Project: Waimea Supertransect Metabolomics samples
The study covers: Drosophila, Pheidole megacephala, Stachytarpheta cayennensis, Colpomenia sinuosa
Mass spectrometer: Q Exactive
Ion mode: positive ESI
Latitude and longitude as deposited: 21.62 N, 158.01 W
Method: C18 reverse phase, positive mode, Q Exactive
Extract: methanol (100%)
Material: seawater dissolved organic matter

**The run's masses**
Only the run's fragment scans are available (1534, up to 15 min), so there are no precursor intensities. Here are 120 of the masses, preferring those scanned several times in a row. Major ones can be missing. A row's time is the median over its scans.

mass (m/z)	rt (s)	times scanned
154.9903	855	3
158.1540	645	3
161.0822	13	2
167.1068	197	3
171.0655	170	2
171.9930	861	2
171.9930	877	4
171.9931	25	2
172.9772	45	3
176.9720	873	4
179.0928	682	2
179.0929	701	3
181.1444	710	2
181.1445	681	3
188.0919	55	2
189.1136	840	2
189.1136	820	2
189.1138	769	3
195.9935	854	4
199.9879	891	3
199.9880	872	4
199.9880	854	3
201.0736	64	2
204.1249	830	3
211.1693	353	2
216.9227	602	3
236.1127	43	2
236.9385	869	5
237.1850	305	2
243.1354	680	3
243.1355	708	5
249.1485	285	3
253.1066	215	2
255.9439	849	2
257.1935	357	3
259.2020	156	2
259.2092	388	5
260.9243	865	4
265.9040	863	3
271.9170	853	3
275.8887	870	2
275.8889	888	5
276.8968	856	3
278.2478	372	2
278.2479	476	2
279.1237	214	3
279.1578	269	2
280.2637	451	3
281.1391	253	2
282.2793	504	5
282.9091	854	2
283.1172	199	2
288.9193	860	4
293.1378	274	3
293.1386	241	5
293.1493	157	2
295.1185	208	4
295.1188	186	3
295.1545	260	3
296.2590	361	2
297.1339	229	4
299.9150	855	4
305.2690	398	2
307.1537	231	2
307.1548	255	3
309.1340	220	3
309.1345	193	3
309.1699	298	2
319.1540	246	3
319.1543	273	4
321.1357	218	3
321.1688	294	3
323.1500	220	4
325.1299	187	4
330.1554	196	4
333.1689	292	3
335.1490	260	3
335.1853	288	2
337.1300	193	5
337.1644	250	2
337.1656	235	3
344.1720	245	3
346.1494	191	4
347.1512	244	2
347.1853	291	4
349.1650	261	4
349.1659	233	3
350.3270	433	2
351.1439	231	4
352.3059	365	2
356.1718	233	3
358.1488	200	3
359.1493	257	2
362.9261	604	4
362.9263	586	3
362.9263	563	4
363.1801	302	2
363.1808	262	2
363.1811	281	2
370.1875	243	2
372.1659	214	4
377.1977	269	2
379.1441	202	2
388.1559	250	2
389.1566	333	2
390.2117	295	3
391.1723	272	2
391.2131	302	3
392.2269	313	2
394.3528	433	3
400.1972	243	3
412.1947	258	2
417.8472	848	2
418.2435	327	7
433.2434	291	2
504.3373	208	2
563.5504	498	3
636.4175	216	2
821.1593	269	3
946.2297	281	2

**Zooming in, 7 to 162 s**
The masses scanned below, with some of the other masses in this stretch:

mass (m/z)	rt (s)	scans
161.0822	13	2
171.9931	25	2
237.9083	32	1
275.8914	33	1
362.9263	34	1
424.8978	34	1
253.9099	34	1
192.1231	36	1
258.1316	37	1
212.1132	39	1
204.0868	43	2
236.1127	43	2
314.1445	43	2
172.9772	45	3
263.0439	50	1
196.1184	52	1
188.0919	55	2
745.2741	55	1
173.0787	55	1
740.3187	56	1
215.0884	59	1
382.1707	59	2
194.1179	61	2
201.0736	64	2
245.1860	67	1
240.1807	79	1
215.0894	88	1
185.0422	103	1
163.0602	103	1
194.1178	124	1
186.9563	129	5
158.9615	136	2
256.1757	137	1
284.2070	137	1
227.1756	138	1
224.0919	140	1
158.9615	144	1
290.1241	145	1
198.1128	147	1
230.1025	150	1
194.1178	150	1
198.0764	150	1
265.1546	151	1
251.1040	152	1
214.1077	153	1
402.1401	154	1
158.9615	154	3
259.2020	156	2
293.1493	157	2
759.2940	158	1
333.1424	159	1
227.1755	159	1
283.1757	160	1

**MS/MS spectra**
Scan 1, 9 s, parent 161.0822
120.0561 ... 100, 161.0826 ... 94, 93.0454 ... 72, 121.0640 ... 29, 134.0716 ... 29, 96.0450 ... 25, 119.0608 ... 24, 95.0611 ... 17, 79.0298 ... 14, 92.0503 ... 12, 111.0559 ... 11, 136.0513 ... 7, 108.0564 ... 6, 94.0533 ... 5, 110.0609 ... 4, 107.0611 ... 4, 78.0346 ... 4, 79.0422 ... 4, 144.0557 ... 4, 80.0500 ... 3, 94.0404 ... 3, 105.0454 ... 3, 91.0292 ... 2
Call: Composition C8H9N4+; not identified further. Estimated probability 1.00.
Fragment ions:
- 161.0826: C8H9N4+ (precursor)
- 134.0716: C7H8N3+ (loss of HCN)
- 121.0640: C6H7N3+•
- 120.0561: C6H6N3+ (loss of C2H3N)
- 119.0608: C7H7N2+ (loss of CH2N2)
- 108.0564: C5H6N3+ (loss of C3H3N)
- 107.0611: C6H7N2+ (loss of C2H2N2)
- 95.0611: C5H7N2+ (loss of C3H2N2)
- 93.0454: C5H5N2+ (loss of C3H4N2)
- 92.0503: C6H6N+ (loss of C2H3N3)
- 79.0298: C4H3N2+ (loss of C4H6N2)
- 78.0346: C5H4N+ (loss of C3H5N3)

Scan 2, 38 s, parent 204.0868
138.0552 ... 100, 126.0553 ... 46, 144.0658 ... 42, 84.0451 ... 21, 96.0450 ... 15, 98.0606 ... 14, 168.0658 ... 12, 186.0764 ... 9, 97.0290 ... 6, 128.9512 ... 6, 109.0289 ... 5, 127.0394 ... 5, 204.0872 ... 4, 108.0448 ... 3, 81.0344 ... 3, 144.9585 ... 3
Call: Composition C8H14NO5+; not identified further. Possibly formed in the source. Estimated probability 1.00.
Fragment ions:
- 204.0872: C8H14NO5+ (precursor)
- 186.0764: C8H12NO4+ (loss of H2O)
- 168.0658: C8H10NO3+ (loss of 2 H2O)
- 144.0658: C6H10NO3+ (loss of C2H4O2)
- 138.0552: C7H8NO2+
- 127.0394: C6H7O3+ (loss of C2H7NO2)
- 126.0553: C6H8NO2+ (loss of C2H6O3)
- 109.0289: C6H5O2+
- 98.0606: C5H8NO+ (loss of C3H6O4)
- 97.0290: C5H5O2+ (loss of C3H9NO3)
- 96.0450: C5H6NO+ (loss of C3H8O4)
- 84.0451: C4H6NO+ (loss of C4H8O4)

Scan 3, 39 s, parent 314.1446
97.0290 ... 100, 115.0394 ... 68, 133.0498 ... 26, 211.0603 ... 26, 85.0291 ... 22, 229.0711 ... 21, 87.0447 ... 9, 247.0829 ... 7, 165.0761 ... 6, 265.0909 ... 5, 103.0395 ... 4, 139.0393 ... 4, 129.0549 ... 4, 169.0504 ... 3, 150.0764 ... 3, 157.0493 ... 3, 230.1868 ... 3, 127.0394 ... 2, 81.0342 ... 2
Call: Likely formula C11H20O9 ([M+NH4]+, ion C11H24NO9+). Estimated probability 0.96.
Fragment ions:
- 247.0829: C10H15O7+
- 229.0711: C10H13O6+
- 211.0603: C10H11O5+
- 165.0761: C6H13O5+ (loss of C5H11NO4)
- 133.0498: C5H9O4+ (loss of C6H15NO5)
- 115.0394: C5H7O3+
- 103.0395: C4H7O3+
- 97.0290: C5H5O2+
- 87.0447: C4H7O2+
- 85.0291: C4H5O2+

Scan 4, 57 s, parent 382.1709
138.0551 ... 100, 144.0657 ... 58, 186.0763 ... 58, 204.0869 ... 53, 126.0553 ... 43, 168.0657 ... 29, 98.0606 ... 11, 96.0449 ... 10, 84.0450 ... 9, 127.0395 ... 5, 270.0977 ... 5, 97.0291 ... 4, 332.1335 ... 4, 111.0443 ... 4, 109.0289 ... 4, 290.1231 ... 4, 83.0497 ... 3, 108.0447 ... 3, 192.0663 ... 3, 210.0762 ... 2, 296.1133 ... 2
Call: Likely formula C15H27NO10 ([M+H]+, ion C15H28NO10+). Estimated probability 0.99.
Fragment ions:
- 270.0977: C12H16NO6+
- 204.0869: C8H14NO5+ (loss of C7H14O5)
- 186.0763: C8H12NO4+ (loss of C7H16O6)
- 168.0657: C8H10NO3+
- 144.0657: C6H10NO3+
- 138.0551: C7H8NO2+
- 127.0395: C6H7O3+
- 126.0553: C6H8NO2+
- 98.0606: C5H8NO+
- 97.0291: C5H5O2+
- 96.0449: C5H6NO+
- 84.0450: C4H6NO+

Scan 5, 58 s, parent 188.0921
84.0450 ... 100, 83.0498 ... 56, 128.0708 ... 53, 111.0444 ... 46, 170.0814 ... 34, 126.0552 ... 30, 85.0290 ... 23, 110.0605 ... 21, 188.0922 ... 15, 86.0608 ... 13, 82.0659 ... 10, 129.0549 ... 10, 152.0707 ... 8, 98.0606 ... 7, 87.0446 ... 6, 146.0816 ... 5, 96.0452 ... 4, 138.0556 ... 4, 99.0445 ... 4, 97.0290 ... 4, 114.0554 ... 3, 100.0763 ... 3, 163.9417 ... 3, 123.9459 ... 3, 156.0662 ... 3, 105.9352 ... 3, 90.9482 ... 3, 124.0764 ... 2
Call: Composition C8H14NO4+; not identified further. Estimated probability 1.00.
Fragment ions:
- 188.0922: C8H14NO4+ (precursor)
- 170.0814: C8H12NO3+ (loss of H2O)
- 152.0707: C8H10NO2+ (loss of 2 H2O)
- 146.0816: C6H12NO3+ (loss of C2H2O)
- 138.0556: C7H8NO2+
- 129.0549: C6H9O3+ (loss of C2H5NO)
- 128.0708: C6H10NO2+ (loss of C2H4O2)
- 126.0552: C6H8NO2+ (loss of C2H6O2)
- 111.0444: C6H7O2+ (loss of C2H7NO2)
- 110.0605: C6H8NO+ (loss of C2H6O3)
- 99.0445: C5H7O2+ (loss of C3H7NO2)
- 98.0606: C5H8NO+ (loss of C3H6O3)
- 96.0452: C5H6NO+ (loss of C3H8O3)
- 87.0446: C4H7O2+ (loss of C4H7NO2)
- 86.0608: C4H8NO+ (loss of C4H6O3)
- 85.0290: C4H5O2+ (loss of C4H9NO2)
- 84.0450: C4H6NO+ (loss of C4H8O3)
- 83.0498: C5H7O+ (loss of C3H7NO3)
- 82.0659: C5H8N+ (loss of C3H6O4)

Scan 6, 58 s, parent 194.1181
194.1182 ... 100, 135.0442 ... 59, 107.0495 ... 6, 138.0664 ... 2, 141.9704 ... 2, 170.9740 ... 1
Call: Composition C11H16NO2+; not identified further. Estimated probability 0.99.
Fragment ions:
- 194.1182: C11H16NO2+ (precursor)
- 135.0442: C8H7O2+ (loss of C3H9N)
- 107.0495: C7H7O+ (loss of C4H9NO)

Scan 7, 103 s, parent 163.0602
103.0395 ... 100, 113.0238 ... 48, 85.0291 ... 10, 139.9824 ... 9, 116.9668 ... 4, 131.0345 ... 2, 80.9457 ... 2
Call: Composition C6H11O5+; not identified further. Estimated probability 1.00.
Fragment ions:
- 113.0238: C5H5O3+
- 103.0395: C4H7O3+ (loss of C2H4O2)
- 85.0291: C4H5O2+ (loss of C2H6O3)

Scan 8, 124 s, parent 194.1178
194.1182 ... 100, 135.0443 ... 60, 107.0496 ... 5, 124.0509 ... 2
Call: Composition C11H16NO2+; not identified further. Estimated probability 1.00.
Candidates, with the chance of each:
- (4-carboxyphenyl)methyl-trimethylazanium, C[N+](C)(C)Cc1ccc(C(=O)O)cc1 as [M]+, p=0.14
- 2-phenyl-2-(trimethylazaniumyl)acetate, C[N+](C)(C)C(C(=O)[O-])c1ccccc1 as [M+H]+, p=0.03
- C[N+](C)(C)CC(=O)c1ccc(O)cc1 as [M]+ (in silico), p=0.03
- other, p=0.80
Fragment ions:
- 194.1182: C11H16NO2+ (precursor)
- 135.0443: C8H7O2+ (loss of C3H9N)
- 107.0496: C7H7O+ (loss of C4H9NO)

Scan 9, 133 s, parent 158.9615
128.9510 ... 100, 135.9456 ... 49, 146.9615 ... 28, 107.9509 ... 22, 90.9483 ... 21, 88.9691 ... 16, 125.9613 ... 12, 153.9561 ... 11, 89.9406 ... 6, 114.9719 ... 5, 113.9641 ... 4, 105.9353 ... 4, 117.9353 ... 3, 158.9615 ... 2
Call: Reads as salt cluster ion. Estimated probability 0.80.

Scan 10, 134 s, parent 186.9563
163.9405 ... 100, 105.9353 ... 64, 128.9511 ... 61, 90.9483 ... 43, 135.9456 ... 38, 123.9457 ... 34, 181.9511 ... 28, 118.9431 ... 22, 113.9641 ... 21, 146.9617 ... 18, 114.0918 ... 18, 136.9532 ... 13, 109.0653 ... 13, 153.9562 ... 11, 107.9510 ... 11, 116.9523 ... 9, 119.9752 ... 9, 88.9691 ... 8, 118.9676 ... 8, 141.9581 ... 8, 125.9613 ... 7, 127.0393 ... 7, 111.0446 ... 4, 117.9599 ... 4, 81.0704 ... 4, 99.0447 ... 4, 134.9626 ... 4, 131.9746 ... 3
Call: Reads as inorganic or metal-containing ion. Estimated probability 0.80.

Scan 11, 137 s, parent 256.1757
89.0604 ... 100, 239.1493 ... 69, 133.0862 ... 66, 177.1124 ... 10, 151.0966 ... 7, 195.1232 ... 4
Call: [M+NH4]+ of C10H22O6: pentaethylene glycol, OCCOCCOCCOCCOCCO. Estimated probability 0.91. Likely class: Organooxygen compounds.
Candidates for C10H22O6 [M+NH4]+, with the chance of each:
- pentaethylene glycol, OCCOCCOCCOCCOCCO, p=0.91
- other, p=0.09
Fragment ions:
- 239.1493: C10H23O6+ (loss of NH3)
- 177.1124: C8H17O4+ (piece *CCOCCOCCOCCO)
- 151.0966: C6H15O4+ (piece *OCCOCCOCCO)
- 133.0862: C6H13O3+ (piece *CCOCCOCCO)
- 89.0604: C4H9O2+ (piece *CCOCCO)

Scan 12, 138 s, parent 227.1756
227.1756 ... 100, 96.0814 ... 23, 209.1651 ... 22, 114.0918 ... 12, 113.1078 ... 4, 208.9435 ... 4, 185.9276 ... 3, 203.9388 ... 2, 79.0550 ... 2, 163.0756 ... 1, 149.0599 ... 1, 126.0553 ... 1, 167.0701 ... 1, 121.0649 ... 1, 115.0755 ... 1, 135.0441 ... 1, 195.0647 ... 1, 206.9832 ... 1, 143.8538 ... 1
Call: Composition C12H23N2O2+; not identified further. Estimated probability 0.99.
Fragment ions:
- 227.1756: C12H23N2O2+ (precursor)
- 209.1651: C12H21N2O+ (loss of H2O)
- 126.0553: C6H8NO2+ (loss of C6H15N)
- 121.0649: C8H9O+
- 114.0918: C6H12NO+ (loss of C6H11NO)
- 113.1078: C6H13N2+ (loss of C6H10O2)
- 96.0814: C6H10N+ (loss of C6H13NO2)
- 79.0550: C6H7+ (loss of C6H16N2O2)

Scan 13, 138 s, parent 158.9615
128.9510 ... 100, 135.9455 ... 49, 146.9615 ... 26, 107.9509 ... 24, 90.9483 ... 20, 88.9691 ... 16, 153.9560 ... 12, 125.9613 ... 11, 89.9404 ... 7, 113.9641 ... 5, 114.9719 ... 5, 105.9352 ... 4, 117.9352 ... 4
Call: Reads as salt cluster ion. Estimated probability 0.80.

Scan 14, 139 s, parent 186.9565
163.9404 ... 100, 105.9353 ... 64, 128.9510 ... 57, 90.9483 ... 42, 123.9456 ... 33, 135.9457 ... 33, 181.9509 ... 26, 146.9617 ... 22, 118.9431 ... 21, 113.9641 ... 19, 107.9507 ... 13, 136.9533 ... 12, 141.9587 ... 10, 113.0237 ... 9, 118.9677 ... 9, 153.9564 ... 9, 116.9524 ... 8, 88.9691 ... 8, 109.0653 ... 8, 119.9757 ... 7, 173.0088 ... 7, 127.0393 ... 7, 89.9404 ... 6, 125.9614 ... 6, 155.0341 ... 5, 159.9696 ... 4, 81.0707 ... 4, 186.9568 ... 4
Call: Reads as inorganic or metal-containing ion. Estimated probability 0.80.

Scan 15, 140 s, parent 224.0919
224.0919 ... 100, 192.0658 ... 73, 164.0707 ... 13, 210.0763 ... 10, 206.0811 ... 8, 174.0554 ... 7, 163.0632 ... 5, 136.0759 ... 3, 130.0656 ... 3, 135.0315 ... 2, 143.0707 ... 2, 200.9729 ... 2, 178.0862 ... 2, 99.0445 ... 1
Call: Likely formula C11H13NO4 ([M+H]+, ion C11H14NO4+). Estimated probability 0.78.
Fragment ions:
- 224.0919: C11H14NO4+ (precursor)
- 210.0763: C10H12NO4+ (loss of CH2)
- 206.0811: C11H12NO3+ (loss of H2O)
- 192.0658: C10H10NO3+ (loss of CH4O)
- 174.0554: C10H8NO2+
- 164.0707: C9H10NO2+ (loss of C2H4O2)
- 136.0759: C8H10NO+ (loss of C3H4O3)

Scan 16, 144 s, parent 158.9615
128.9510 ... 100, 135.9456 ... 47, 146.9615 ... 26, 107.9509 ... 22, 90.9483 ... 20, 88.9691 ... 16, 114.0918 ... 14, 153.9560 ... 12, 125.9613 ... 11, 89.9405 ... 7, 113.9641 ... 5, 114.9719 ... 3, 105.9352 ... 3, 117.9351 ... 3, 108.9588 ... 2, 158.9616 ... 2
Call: Reads as salt cluster ion. Estimated probability 0.80.

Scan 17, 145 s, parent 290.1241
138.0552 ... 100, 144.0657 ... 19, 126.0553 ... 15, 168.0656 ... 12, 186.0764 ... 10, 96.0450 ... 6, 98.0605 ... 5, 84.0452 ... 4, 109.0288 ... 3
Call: Composition C12H20NO7+; not identified further. Estimated probability 1.00.
Candidates for C12H19NO7 [M+H]+, with the chance of each:
- C=C(C)C(=O)OC1OC(CO)C(O)C(O)C1NC(C)=O, p=0.13
- CC(=O)N(C(=O)C1CC1)C1C(O)OC(CO)C(O)C1O (in silico), p=0.04
- C=C(C)C(=O)OCC1OC(O)C(NC(C)=O)C(O)C1O, p=0.03
- other, p=0.80
Fragment ions:
- 186.0764: C8H12NO4+ (loss of C4H8O3)
- 168.0656: C8H10NO3+ (loss of C4H10O4)
- 144.0657: C6H10NO3+ (loss of C6H10O4)
- 138.0552: C7H8NO2+ (loss of C5H12O5)
- 126.0553: C6H8NO2+ (loss of C6H12O5)
- 98.0605: C5H8NO+ (loss of C7H12O6)
- 96.0450: C5H6NO+ (loss of C7H14O6)
- 84.0452: C4H6NO+

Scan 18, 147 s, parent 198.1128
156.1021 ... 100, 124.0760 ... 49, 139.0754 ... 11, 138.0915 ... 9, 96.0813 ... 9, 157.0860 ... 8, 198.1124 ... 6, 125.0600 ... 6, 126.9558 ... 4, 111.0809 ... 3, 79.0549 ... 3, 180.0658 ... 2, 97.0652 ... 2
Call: Composition C10H16NO3+; not identified further. Estimated probability 1.00.
Fragment ions:
- 198.1124: C10H16NO3+ (precursor)
- 157.0860: C8H13O3+ (loss of C2H3N)
- 156.1021: C8H14NO2+ (loss of C2H2O)
- 139.0754: C8H11O2+ (loss of C2H5NO)
- 138.0915: C8H12NO+ (loss of C2H4O2)
- 125.0600: C7H9O2+ (loss of C3H7NO)
- 124.0760: C7H10NO+ (loss of C3H6O2)
- 96.0813: C6H10N+ (loss of C4H6O3)

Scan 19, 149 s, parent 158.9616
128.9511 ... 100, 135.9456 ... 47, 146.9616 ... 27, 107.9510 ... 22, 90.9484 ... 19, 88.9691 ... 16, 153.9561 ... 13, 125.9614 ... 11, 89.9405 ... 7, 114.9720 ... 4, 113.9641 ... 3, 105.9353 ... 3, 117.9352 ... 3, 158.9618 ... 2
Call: Reads as salt cluster ion. Estimated probability 0.80.

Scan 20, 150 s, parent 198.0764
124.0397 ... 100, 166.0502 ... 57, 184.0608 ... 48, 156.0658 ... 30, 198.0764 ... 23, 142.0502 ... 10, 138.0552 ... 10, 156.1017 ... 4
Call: Composition C9H12NO4+; not identified further. Estimated probability 1.00.
Fragment ions:
- 198.0764: C9H12NO4+ (precursor)
- 184.0608: C8H10NO4+ (loss of CH2)
- 166.0502: C8H8NO3+ (loss of CH4O)
- 156.0658: C7H10NO3+ (loss of C2H2O)
- 142.0502: C6H8NO3+ (loss of C3H4O)
- 138.0552: C7H8NO2+ (loss of C2H4O2)
- 124.0397: C6H6NO2+ (loss of C3H6O2)

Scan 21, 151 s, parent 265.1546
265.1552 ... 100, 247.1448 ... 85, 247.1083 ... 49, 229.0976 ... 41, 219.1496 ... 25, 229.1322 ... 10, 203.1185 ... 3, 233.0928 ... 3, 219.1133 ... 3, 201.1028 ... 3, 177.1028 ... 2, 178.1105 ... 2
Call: Composition C14H21N2O3+; not identified further. Estimated probability 0.99.
Fragment ions:
- 265.1552: C14H21N2O3+ (precursor)
- 247.1448: C14H19N2O2+ (loss of H2O)
- 219.1496: C13H19N2O+ (loss of CH2O2)

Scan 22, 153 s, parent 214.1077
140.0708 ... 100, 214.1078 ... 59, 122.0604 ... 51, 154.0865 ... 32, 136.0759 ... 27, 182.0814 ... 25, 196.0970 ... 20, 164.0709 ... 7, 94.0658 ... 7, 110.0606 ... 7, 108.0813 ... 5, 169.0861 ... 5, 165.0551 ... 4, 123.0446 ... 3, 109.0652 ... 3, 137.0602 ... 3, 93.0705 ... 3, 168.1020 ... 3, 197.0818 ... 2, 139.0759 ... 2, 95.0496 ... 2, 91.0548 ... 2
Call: Likely formula C10H15NO4 ([M+H]+, ion C10H16NO4+). Estimated probability 0.89.
Fragment ions:
- 214.1078: C10H16NO4+ (precursor)
- 196.0970: C10H14NO3+ (loss of H2O)
- 182.0814: C9H12NO3+ (loss of CH4O)
- 169.0861: C9H13O3+ (loss of CH3NO)
- 165.0551: C9H9O3+
- 164.0709: C9H10NO2+
- 154.0865: C8H12NO2+ (loss of C2H4O2)
- 140.0708: C7H10NO2+ (loss of C3H6O2)
- 136.0759: C8H10NO+ (loss of C2H6O3)
- 122.0604: C7H8NO+ (loss of C3H8O3)
- 110.0606: C6H8NO+ (loss of C4H8O3)
- 108.0813: C7H10N+ (loss of C3H6O4)
- 94.0658: C6H8N+ (loss of C4H8O4)

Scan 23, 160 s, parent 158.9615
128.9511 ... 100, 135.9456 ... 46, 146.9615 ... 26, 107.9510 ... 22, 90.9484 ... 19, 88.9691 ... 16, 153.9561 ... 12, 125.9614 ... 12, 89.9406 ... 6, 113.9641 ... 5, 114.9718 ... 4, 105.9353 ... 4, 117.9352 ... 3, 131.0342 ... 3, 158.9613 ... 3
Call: Reads as salt cluster ion. Estimated probability 0.80.

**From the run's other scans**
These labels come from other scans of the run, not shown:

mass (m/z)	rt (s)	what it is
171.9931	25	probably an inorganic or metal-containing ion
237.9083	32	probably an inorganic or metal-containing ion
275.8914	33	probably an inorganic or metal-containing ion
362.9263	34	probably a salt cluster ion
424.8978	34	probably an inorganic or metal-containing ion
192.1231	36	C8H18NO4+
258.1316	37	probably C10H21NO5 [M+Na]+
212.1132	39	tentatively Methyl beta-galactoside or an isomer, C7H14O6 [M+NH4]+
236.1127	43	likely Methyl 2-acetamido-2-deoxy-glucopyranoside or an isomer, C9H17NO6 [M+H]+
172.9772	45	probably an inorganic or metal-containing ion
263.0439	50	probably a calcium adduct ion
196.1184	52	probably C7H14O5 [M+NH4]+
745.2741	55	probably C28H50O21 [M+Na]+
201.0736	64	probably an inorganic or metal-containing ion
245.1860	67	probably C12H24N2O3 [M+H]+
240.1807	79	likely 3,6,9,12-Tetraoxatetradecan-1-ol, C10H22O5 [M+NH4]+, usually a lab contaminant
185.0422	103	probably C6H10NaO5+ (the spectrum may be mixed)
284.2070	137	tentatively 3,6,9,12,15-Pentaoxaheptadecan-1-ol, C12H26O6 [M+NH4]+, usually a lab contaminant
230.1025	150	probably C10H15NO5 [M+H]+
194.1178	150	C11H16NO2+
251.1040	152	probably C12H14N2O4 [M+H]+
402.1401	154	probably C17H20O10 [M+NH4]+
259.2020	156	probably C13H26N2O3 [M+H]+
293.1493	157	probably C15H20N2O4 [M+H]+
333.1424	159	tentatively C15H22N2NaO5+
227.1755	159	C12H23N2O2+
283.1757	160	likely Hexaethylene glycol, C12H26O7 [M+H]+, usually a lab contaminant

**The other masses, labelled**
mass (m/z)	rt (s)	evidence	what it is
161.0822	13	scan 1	C8H9N4+
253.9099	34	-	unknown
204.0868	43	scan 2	C8H14NO5+
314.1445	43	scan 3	probably C11H20O9 [M+NH4]+
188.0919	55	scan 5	C8H14NO4+
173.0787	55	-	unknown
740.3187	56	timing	probably [M+NH4]+ of the molecule that gives 745.2741 (C28H50O21)
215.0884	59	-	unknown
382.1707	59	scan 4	probably C15H27NO10 [M+H]+
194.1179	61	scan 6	C11H16NO2+
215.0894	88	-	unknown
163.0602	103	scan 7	C6H11O5+
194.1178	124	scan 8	C11H16NO2+
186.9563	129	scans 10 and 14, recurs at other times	probably an inorganic or metal-containing ion (perhaps background, or a peak's tail)
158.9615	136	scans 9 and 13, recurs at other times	probably a salt cluster ion (perhaps background, or a peak's tail)
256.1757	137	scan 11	pentaethylene glycol, C10H22O6 [M+NH4]+, usually a lab contaminant
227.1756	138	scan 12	C12H23N2O2+
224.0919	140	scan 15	probably C11H13NO4 [M+H]+
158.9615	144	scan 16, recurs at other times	probably a salt cluster ion (perhaps background, or a peak's tail)
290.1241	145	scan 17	C12H20NO7+
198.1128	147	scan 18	C10H16NO3+
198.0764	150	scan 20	C9H12NO4+
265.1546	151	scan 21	C14H21N2O3+
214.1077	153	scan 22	probably C10H15NO4 [M+H]+
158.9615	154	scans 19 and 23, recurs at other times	probably a salt cluster ion (perhaps background, or a peak's tail)
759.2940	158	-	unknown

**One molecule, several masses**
- At 55 s, 2 masses probably come from one molecule, C28H50O21: 745.2741 [M+Na]+ and 740.3187 [M+NH4]+.